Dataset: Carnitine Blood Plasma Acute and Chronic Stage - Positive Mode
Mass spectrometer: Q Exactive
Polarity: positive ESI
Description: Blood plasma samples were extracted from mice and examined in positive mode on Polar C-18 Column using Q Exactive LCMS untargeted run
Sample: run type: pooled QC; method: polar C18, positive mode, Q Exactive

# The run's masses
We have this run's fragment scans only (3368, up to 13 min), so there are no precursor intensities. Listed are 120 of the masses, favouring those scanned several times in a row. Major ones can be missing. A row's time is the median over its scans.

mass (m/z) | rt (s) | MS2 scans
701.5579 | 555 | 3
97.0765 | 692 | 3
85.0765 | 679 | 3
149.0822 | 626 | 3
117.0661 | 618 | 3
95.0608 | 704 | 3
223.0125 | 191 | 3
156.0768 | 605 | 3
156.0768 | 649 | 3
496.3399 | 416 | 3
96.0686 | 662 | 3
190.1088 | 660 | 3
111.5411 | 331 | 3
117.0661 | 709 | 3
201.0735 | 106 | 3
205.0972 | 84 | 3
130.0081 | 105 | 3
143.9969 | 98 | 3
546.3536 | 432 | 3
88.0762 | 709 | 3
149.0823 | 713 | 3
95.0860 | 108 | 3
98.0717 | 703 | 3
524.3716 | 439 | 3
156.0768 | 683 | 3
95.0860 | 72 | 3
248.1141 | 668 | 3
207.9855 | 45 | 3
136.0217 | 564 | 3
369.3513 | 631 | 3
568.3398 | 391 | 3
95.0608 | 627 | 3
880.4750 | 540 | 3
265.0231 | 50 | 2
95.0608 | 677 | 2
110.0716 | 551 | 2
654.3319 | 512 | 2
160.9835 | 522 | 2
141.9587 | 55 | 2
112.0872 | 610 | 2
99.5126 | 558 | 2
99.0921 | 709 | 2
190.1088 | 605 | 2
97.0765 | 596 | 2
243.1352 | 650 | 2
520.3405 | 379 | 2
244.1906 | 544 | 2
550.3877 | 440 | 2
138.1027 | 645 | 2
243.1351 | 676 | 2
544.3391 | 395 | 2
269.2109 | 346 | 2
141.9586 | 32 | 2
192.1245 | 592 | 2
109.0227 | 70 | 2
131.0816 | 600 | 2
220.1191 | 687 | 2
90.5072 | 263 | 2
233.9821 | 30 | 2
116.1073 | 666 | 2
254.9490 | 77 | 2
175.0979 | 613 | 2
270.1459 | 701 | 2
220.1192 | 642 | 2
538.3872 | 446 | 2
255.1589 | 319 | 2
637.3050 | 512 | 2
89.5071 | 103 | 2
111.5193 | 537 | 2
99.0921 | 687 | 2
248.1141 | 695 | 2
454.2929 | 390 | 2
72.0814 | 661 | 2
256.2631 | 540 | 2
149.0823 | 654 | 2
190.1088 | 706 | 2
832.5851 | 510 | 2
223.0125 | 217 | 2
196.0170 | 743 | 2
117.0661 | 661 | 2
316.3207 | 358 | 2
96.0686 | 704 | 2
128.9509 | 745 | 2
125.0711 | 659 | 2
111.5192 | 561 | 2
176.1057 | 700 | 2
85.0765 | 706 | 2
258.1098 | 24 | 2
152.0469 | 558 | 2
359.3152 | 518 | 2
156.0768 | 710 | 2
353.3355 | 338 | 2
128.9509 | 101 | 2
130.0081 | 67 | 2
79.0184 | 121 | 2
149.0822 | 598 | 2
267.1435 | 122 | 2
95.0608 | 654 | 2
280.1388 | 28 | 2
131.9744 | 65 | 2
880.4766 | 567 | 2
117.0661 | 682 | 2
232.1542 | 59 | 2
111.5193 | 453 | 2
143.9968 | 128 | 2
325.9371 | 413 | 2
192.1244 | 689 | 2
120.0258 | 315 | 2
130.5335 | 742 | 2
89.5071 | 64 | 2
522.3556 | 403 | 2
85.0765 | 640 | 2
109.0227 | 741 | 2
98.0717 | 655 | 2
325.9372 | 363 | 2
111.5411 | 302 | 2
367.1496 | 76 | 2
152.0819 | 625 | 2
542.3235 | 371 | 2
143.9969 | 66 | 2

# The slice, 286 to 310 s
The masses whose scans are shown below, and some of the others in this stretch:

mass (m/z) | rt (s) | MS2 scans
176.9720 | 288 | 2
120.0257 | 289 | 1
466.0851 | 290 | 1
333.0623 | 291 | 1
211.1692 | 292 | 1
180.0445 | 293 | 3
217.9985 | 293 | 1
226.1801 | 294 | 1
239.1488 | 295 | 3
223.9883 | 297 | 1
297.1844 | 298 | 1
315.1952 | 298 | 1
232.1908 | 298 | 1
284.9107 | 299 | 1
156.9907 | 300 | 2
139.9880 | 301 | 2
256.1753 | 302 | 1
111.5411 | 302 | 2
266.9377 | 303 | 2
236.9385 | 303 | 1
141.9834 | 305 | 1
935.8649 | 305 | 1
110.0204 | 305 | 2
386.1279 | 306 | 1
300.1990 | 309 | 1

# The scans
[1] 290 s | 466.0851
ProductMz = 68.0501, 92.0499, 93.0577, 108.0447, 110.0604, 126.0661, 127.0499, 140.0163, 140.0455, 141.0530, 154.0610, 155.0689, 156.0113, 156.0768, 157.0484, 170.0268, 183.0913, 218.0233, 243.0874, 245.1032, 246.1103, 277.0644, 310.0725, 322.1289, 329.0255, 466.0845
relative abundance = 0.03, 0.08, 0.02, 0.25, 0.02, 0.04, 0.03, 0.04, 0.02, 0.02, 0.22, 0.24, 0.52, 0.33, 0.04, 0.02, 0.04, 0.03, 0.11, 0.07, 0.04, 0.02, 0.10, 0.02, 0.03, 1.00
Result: Tentatively COc1cc(NS(=O)(=O)c2ccc(NS(=O)(=O)c3ccc(N)cc3)cc2)nc(OC)n1 (C18H19N5O6S2, [M+H]+). Confidence 0.65. Class: Benzene and substituted derivatives.
Candidates for C18H19N5O6S2 [M+H]+, with the chance of each:
- COc1cc(NS(=O)(=O)c2ccc(NS(=O)(=O)c3ccc(N)cc3)cc2)nc(OC)n1 (0.65)
- COc1ncnc(NS(=O)(=O)c2ccc(NS(=O)(=O)c3ccc(N)cc3)cc2)c1OC (0.08)
- none of these (0.27)
Peak assignments:
- m/z 68.0501 C4H6N+
- m/z 92.0499 C6H6N+
- m/z 108.0447 C6H6NO+
- m/z 126.0661 C5H8N3O+
- m/z 127.0499 C5H7N2O2+
- m/z 140.0163 C6H6NOS+
- m/z 140.0455 C5H6N3O2+
- m/z 154.0610 C6H8N3O2+
- m/z 155.0689 C6H9N3O2+•
- m/z 156.0113 C6H6NO2S+
- m/z 156.0768 C6H10N3O2+
- m/z 466.0845 C18H20N5O6S2+ (precursor)

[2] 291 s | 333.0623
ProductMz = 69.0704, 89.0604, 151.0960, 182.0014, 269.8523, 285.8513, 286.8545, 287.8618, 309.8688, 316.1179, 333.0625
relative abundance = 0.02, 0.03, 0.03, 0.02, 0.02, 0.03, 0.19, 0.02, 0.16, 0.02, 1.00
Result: Reads as inorganic or metal-containing ion. Confidence 0.80.

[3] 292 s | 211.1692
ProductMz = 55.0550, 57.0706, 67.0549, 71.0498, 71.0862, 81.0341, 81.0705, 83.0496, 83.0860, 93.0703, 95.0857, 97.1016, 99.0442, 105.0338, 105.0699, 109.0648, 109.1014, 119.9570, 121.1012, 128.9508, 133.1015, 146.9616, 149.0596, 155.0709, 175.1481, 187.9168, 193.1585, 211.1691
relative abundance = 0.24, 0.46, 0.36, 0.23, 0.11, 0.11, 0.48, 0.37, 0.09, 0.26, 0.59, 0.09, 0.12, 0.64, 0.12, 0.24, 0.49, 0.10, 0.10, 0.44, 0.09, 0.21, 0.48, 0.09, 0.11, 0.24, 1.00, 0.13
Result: The ion is C13H23O2+. Confidence 0.99.
Peak assignments:
- m/z 55.0550 C4H7+
- m/z 57.0706 C4H9+
- m/z 67.0549 C5H7+
- m/z 71.0498 C4H7O+
- m/z 71.0862 C5H11+
- m/z 81.0341 C5H5O+
- m/z 81.0705 C6H9+
- m/z 83.0496 C5H7O+
- m/z 83.0860 C6H11+
- m/z 93.0703 C7H9+
- m/z 95.0857 C7H11+
- m/z 97.1016 C7H13+
- m/z 99.0442 C5H7O2+
- m/z 105.0699 C8H9+
- m/z 109.0648 C7H9O+
- m/z 109.1014 C8H13+
- m/z 121.1012 C9H13+
- m/z 133.1015 C10H13+
- m/z 175.1481 C13H19+
- m/z 193.1585 C13H21O+
- m/z 211.1691 C13H23O2+ (precursor)

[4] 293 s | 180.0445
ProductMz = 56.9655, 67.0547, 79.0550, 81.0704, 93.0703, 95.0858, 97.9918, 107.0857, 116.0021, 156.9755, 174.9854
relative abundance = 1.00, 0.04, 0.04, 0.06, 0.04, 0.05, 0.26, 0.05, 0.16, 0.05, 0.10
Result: Reads as calcium adduct ion (CaC6H10N3O+). Confidence 0.59.

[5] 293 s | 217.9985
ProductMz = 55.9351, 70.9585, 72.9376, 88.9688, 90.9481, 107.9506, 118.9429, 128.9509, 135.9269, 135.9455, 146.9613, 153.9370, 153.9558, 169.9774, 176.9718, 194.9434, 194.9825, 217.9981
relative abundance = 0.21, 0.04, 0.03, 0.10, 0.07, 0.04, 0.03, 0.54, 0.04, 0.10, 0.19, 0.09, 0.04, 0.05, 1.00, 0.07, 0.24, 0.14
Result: Reads as inorganic or metal-containing ion. Confidence 0.80.

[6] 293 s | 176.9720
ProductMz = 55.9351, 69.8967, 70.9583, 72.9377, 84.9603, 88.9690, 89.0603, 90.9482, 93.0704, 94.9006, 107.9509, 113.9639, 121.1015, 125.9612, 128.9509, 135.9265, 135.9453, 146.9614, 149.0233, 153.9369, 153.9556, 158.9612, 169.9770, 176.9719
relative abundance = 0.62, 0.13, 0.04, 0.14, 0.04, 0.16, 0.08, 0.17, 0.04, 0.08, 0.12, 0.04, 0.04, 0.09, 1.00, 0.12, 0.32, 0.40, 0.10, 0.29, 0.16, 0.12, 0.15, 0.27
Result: Reads as inorganic or metal-containing ion. Confidence 0.80.

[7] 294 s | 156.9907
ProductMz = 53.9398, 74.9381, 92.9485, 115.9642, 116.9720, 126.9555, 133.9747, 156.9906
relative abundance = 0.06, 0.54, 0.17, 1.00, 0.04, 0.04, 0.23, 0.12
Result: Reads as inorganic or metal-containing ion. Confidence 0.80.

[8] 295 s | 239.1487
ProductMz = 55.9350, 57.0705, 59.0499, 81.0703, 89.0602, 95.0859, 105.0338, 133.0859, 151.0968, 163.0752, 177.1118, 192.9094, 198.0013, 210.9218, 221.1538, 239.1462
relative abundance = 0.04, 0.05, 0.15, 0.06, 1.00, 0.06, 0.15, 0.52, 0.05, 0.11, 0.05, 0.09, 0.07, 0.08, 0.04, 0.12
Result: Likely pentaethylene glycol, OCCOCCOCCOCCOCCO or a close isomer (C10H22O6, [M+H]+). Confidence 0.71.
Candidates for C10H22O6 [M+H]+, with the chance of each:
- pentaethylene glycol, OCCOCCOCCOCCOCCO (0.46)
- none of these (0.54)
Peak assignments:
- m/z 57.0705 C4H9+
- m/z 59.0499 C3H7O+
- m/z 81.0703 C6H9+
- m/z 89.0602 C4H9O2+
- m/z 95.0859 C7H11+
- m/z 105.0338 C7H5O+
- m/z 133.0859 C6H13O3+
- m/z 151.0968 C6H15O4+
- m/z 177.1118 C8H17O4+

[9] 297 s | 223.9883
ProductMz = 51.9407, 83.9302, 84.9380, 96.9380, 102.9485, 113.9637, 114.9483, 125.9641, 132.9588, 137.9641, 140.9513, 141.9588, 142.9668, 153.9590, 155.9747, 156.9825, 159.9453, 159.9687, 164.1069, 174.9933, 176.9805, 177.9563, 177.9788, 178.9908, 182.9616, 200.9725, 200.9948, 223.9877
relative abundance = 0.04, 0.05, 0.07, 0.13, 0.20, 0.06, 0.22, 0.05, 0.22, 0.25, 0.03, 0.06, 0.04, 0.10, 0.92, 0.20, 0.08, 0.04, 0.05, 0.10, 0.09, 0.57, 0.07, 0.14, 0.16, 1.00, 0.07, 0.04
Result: Reads as inorganic or metal-containing ion. Confidence 0.80.

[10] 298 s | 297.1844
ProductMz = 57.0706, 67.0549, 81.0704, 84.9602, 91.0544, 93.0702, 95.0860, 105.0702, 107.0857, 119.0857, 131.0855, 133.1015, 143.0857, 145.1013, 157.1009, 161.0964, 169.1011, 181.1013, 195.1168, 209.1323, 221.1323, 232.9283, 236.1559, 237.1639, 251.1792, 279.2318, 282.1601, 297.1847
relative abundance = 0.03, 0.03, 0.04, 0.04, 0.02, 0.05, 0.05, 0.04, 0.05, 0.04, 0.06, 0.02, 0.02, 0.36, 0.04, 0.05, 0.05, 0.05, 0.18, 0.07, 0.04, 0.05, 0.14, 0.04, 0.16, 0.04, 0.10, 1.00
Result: The ion is C20H25O2+. Confidence 1.00.
Peak assignments:
- m/z 57.0706 C4H9+
- m/z 67.0549 C5H7+
- m/z 81.0704 C6H9+
- m/z 91.0544 C7H7+
- m/z 93.0702 C7H9+
- m/z 95.0860 C7H11+
- m/z 105.0702 C8H9+
- m/z 107.0857 C8H11+
- m/z 119.0857 C9H11+
- m/z 131.0855 C10H11+
- m/z 133.1015 C10H13+
- m/z 143.0857 C11H11+
- m/z 145.1013 C11H13+
- m/z 157.1009 C12H13+
- m/z 161.0964 C11H13O+
- m/z 169.1011 C13H13+
- m/z 181.1013 C14H13+
- m/z 195.1168 C15H15+
- m/z 209.1323 C16H17+
- m/z 221.1323 C17H17+
- m/z 236.1559 C18H20+•
- m/z 237.1639 C18H21+
- m/z 251.1792 C19H23+
- m/z 297.1847 C20H25O2+ (precursor)

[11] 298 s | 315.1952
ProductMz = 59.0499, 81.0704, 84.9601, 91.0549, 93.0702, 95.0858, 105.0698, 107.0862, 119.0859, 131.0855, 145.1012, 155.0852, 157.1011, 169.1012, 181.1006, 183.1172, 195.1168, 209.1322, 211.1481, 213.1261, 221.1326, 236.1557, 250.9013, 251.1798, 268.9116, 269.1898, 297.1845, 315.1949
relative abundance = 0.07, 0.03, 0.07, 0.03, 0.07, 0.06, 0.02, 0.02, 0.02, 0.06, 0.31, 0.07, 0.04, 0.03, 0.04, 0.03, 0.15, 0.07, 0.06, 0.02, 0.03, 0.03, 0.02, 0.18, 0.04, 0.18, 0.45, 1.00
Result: The ion is C20H27O3+. Confidence 1.00. Class: Prenol lipids.
Peak assignments:
- m/z 59.0499 C3H7O+
- m/z 81.0704 C6H9+
- m/z 91.0549 C7H7+
- m/z 93.0702 C7H9+
- m/z 95.0858 C7H11+
- m/z 105.0698 C8H9+
- m/z 107.0862 C8H11+
- m/z 119.0859 C9H11+
- m/z 131.0855 C10H11+
- m/z 145.1012 C11H13+
- m/z 155.0852 C12H11+
- m/z 157.1011 C12H13+
- m/z 169.1012 C13H13+
- m/z 183.1172 C14H15+
- m/z 195.1168 C15H15+
- m/z 209.1322 C16H17+
- m/z 211.1481 C16H19+
- m/z 221.1326 C17H17+
- m/z 251.1798 C19H23+
- m/z 269.1898 C19H25O+
- m/z 297.1845 C20H25O2+
- m/z 315.1949 C20H27O3+ (precursor)

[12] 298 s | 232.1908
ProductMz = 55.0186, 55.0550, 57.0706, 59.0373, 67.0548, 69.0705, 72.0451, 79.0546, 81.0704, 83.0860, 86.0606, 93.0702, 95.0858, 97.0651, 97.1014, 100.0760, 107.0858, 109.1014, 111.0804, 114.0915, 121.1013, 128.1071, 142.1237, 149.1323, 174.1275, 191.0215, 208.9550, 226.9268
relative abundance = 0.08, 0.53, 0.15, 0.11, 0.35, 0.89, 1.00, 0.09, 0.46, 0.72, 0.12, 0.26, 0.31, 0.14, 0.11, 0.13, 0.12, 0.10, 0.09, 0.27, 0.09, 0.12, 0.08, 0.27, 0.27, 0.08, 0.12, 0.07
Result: C12H26NO3+; most likely C12H25NO3 as [M+H]+. No structure assigned. Confidence 0.81.
Peak assignments:
- m/z 55.0186 C3H3O+
- m/z 55.0550 C4H7+
- m/z 57.0706 C4H9+
- m/z 67.0548 C5H7+
- m/z 69.0705 C5H9+
- m/z 72.0451 C3H6NO+
- m/z 79.0546 C6H7+
- m/z 81.0704 C6H9+
- m/z 83.0860 C6H11+
- m/z 86.0606 C4H8NO+
- m/z 93.0702 C7H9+
- m/z 95.0858 C7H11+
- m/z 97.0651 C6H9O+
- m/z 97.1014 C7H13+
- m/z 100.0760 C5H10NO+
- m/z 107.0858 C8H11+
- m/z 109.1014 C8H13+
- m/z 111.0804 C7H11O+
- m/z 114.0915 C6H12NO+
- m/z 121.1013 C9H13+
- m/z 128.1071 C7H14NO+
- m/z 142.1237 C8H16NO+
- m/z 149.1323 C11H17+

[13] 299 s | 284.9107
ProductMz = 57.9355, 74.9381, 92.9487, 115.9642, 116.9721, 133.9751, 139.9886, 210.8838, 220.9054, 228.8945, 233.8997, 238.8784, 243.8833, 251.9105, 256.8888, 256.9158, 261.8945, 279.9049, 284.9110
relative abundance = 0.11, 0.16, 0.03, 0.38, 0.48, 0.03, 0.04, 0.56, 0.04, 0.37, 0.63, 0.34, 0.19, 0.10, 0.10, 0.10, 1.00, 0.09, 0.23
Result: Reads as inorganic or metal-containing ion. Confidence 0.80.

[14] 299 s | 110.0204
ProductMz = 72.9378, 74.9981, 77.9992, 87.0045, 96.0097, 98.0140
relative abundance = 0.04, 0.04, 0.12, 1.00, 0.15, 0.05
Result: Reads as inorganic or metal-containing ion. A better scan would help confirm this. Confidence 0.90.

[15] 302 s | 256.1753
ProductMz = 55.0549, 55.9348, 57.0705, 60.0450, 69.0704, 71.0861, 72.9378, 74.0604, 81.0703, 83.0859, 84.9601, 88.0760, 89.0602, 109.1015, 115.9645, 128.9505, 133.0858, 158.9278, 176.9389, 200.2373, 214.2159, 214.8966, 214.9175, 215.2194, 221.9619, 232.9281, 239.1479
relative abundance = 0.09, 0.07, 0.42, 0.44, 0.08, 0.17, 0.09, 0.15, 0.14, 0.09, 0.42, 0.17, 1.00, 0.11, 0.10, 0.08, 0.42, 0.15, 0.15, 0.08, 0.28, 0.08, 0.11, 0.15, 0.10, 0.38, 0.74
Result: The ion is C10H26NO6+. A better scan would help confirm this. Confidence 0.94.
Peak assignments:
- m/z 55.0549 C4H7+
- m/z 57.0705 C4H9+
- m/z 69.0704 C5H9+
- m/z 71.0861 C5H11+
- m/z 81.0703 C6H9+
- m/z 83.0859 C6H11+
- m/z 89.0602 C4H9O2+
- m/z 109.1015 C8H13+
- m/z 133.0858 C6H13O3+

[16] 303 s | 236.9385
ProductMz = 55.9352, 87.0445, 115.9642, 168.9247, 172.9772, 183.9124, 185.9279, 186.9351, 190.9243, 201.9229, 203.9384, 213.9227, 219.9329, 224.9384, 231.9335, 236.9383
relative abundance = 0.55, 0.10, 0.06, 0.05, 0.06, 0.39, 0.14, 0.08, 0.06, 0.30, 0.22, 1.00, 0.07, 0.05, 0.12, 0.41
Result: Reads as inorganic or metal-containing ion. Confidence 0.80.

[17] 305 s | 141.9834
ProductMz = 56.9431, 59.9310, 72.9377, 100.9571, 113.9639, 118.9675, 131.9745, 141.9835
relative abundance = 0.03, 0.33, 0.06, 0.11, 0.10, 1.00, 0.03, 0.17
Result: Reads as inorganic or metal-containing ion. Confidence 0.80.

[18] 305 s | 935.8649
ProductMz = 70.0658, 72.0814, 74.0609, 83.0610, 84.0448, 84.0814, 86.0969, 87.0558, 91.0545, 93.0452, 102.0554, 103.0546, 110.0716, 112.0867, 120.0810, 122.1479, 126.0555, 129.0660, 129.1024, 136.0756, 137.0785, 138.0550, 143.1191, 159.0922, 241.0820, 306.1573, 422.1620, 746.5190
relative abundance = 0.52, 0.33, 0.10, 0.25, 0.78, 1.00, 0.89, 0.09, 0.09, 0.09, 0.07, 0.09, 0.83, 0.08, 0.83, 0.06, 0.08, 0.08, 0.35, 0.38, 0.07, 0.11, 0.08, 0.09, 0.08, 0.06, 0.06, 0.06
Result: Small ions: 159.0922 C10H11N2+, 129.0660 C5H9N2O2+, 126.0555 C6H8NO2+, 120.0810 C8H10N+, 112.0867 C5H10N3+, 110.0716 C5H8N3+, 103.0546 C8H7+, 102.0554 C4H8NO2+, 93.0452 C5H5N2+, 91.0545 C7H7+, 87.0558 C3H7N2O+, 86.0969 C5H12N+, 84.0814 C5H10N+, 84.0448 C4H6NO+, 83.0610 C4H7N2+, 74.0609 C3H8NO+, 72.0814 C4H10N+, 70.0658 C4H8N+. Commonly read as 120.0810 (phenylalanine immonium), 110.0716 (histidine immonium), 86.0969 (leucine or isoleucine immonium), though other structures fit.

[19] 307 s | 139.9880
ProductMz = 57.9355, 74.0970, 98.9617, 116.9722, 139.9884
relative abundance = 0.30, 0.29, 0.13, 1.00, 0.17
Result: Reads as inorganic or metal-containing ion. A better scan would help confirm this. Confidence 0.78.

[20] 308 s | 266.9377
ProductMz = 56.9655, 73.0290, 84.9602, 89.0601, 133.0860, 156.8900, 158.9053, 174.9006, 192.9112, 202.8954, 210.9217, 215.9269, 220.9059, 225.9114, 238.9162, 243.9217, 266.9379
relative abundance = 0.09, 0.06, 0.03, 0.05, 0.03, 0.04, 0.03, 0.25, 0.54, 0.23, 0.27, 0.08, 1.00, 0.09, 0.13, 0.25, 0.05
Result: Reads as inorganic or metal-containing ion. Confidence 0.80.

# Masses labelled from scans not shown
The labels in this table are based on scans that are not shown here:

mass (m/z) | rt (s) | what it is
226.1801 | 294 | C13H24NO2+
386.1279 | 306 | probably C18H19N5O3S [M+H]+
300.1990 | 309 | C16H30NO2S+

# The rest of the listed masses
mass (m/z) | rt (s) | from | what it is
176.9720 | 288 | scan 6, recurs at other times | probably an inorganic or metal-containing ion (perhaps background, or a peak's tail)
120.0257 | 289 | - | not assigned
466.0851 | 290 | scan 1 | tentatively COc1cc(NS(=O)(=O)c2ccc(NS(=O)(=O)c3ccc(N)cc3)cc2)nc(OC)n1, C18H19N5O6S2 [M+H]+, often an added standard
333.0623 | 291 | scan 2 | probably an inorganic or metal-containing ion
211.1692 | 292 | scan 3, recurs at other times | C13H23O2+ (perhaps background, or a peak's tail)
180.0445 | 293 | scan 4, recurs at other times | probably a calcium adduct ion (perhaps background, or a peak's tail)
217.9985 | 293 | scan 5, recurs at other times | probably an inorganic or metal-containing ion (perhaps background, or a peak's tail)
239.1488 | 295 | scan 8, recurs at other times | likely pentaethylene glycol or an isomer, C10H22O6 [M+H]+, usually a lab contaminant (perhaps background, or a peak's tail)
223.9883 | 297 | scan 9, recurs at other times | probably an inorganic or metal-containing ion (perhaps background, or a peak's tail)
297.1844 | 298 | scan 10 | C20H25O2+
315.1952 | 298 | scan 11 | C20H27O3+
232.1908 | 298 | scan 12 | probably C12H25NO3 [M+H]+
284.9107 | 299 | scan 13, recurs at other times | probably an inorganic or metal-containing ion (perhaps background, or a peak's tail)
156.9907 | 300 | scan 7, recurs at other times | probably an inorganic or metal-containing ion (perhaps background, or a peak's tail)
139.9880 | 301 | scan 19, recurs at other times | probably an inorganic or metal-containing ion (perhaps background, or a peak's tail)
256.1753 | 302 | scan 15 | probably C10H26NO6+
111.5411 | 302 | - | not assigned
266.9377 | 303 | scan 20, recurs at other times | probably an inorganic or metal-containing ion (perhaps background, or a peak's tail)
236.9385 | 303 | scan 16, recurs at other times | probably an inorganic or metal-containing ion (perhaps background, or a peak's tail)
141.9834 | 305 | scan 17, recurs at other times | probably an inorganic or metal-containing ion (perhaps background, or a peak's tail)
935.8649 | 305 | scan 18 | not assigned
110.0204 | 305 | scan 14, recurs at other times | probably an inorganic or metal-containing ion (perhaps background, or a peak's tail)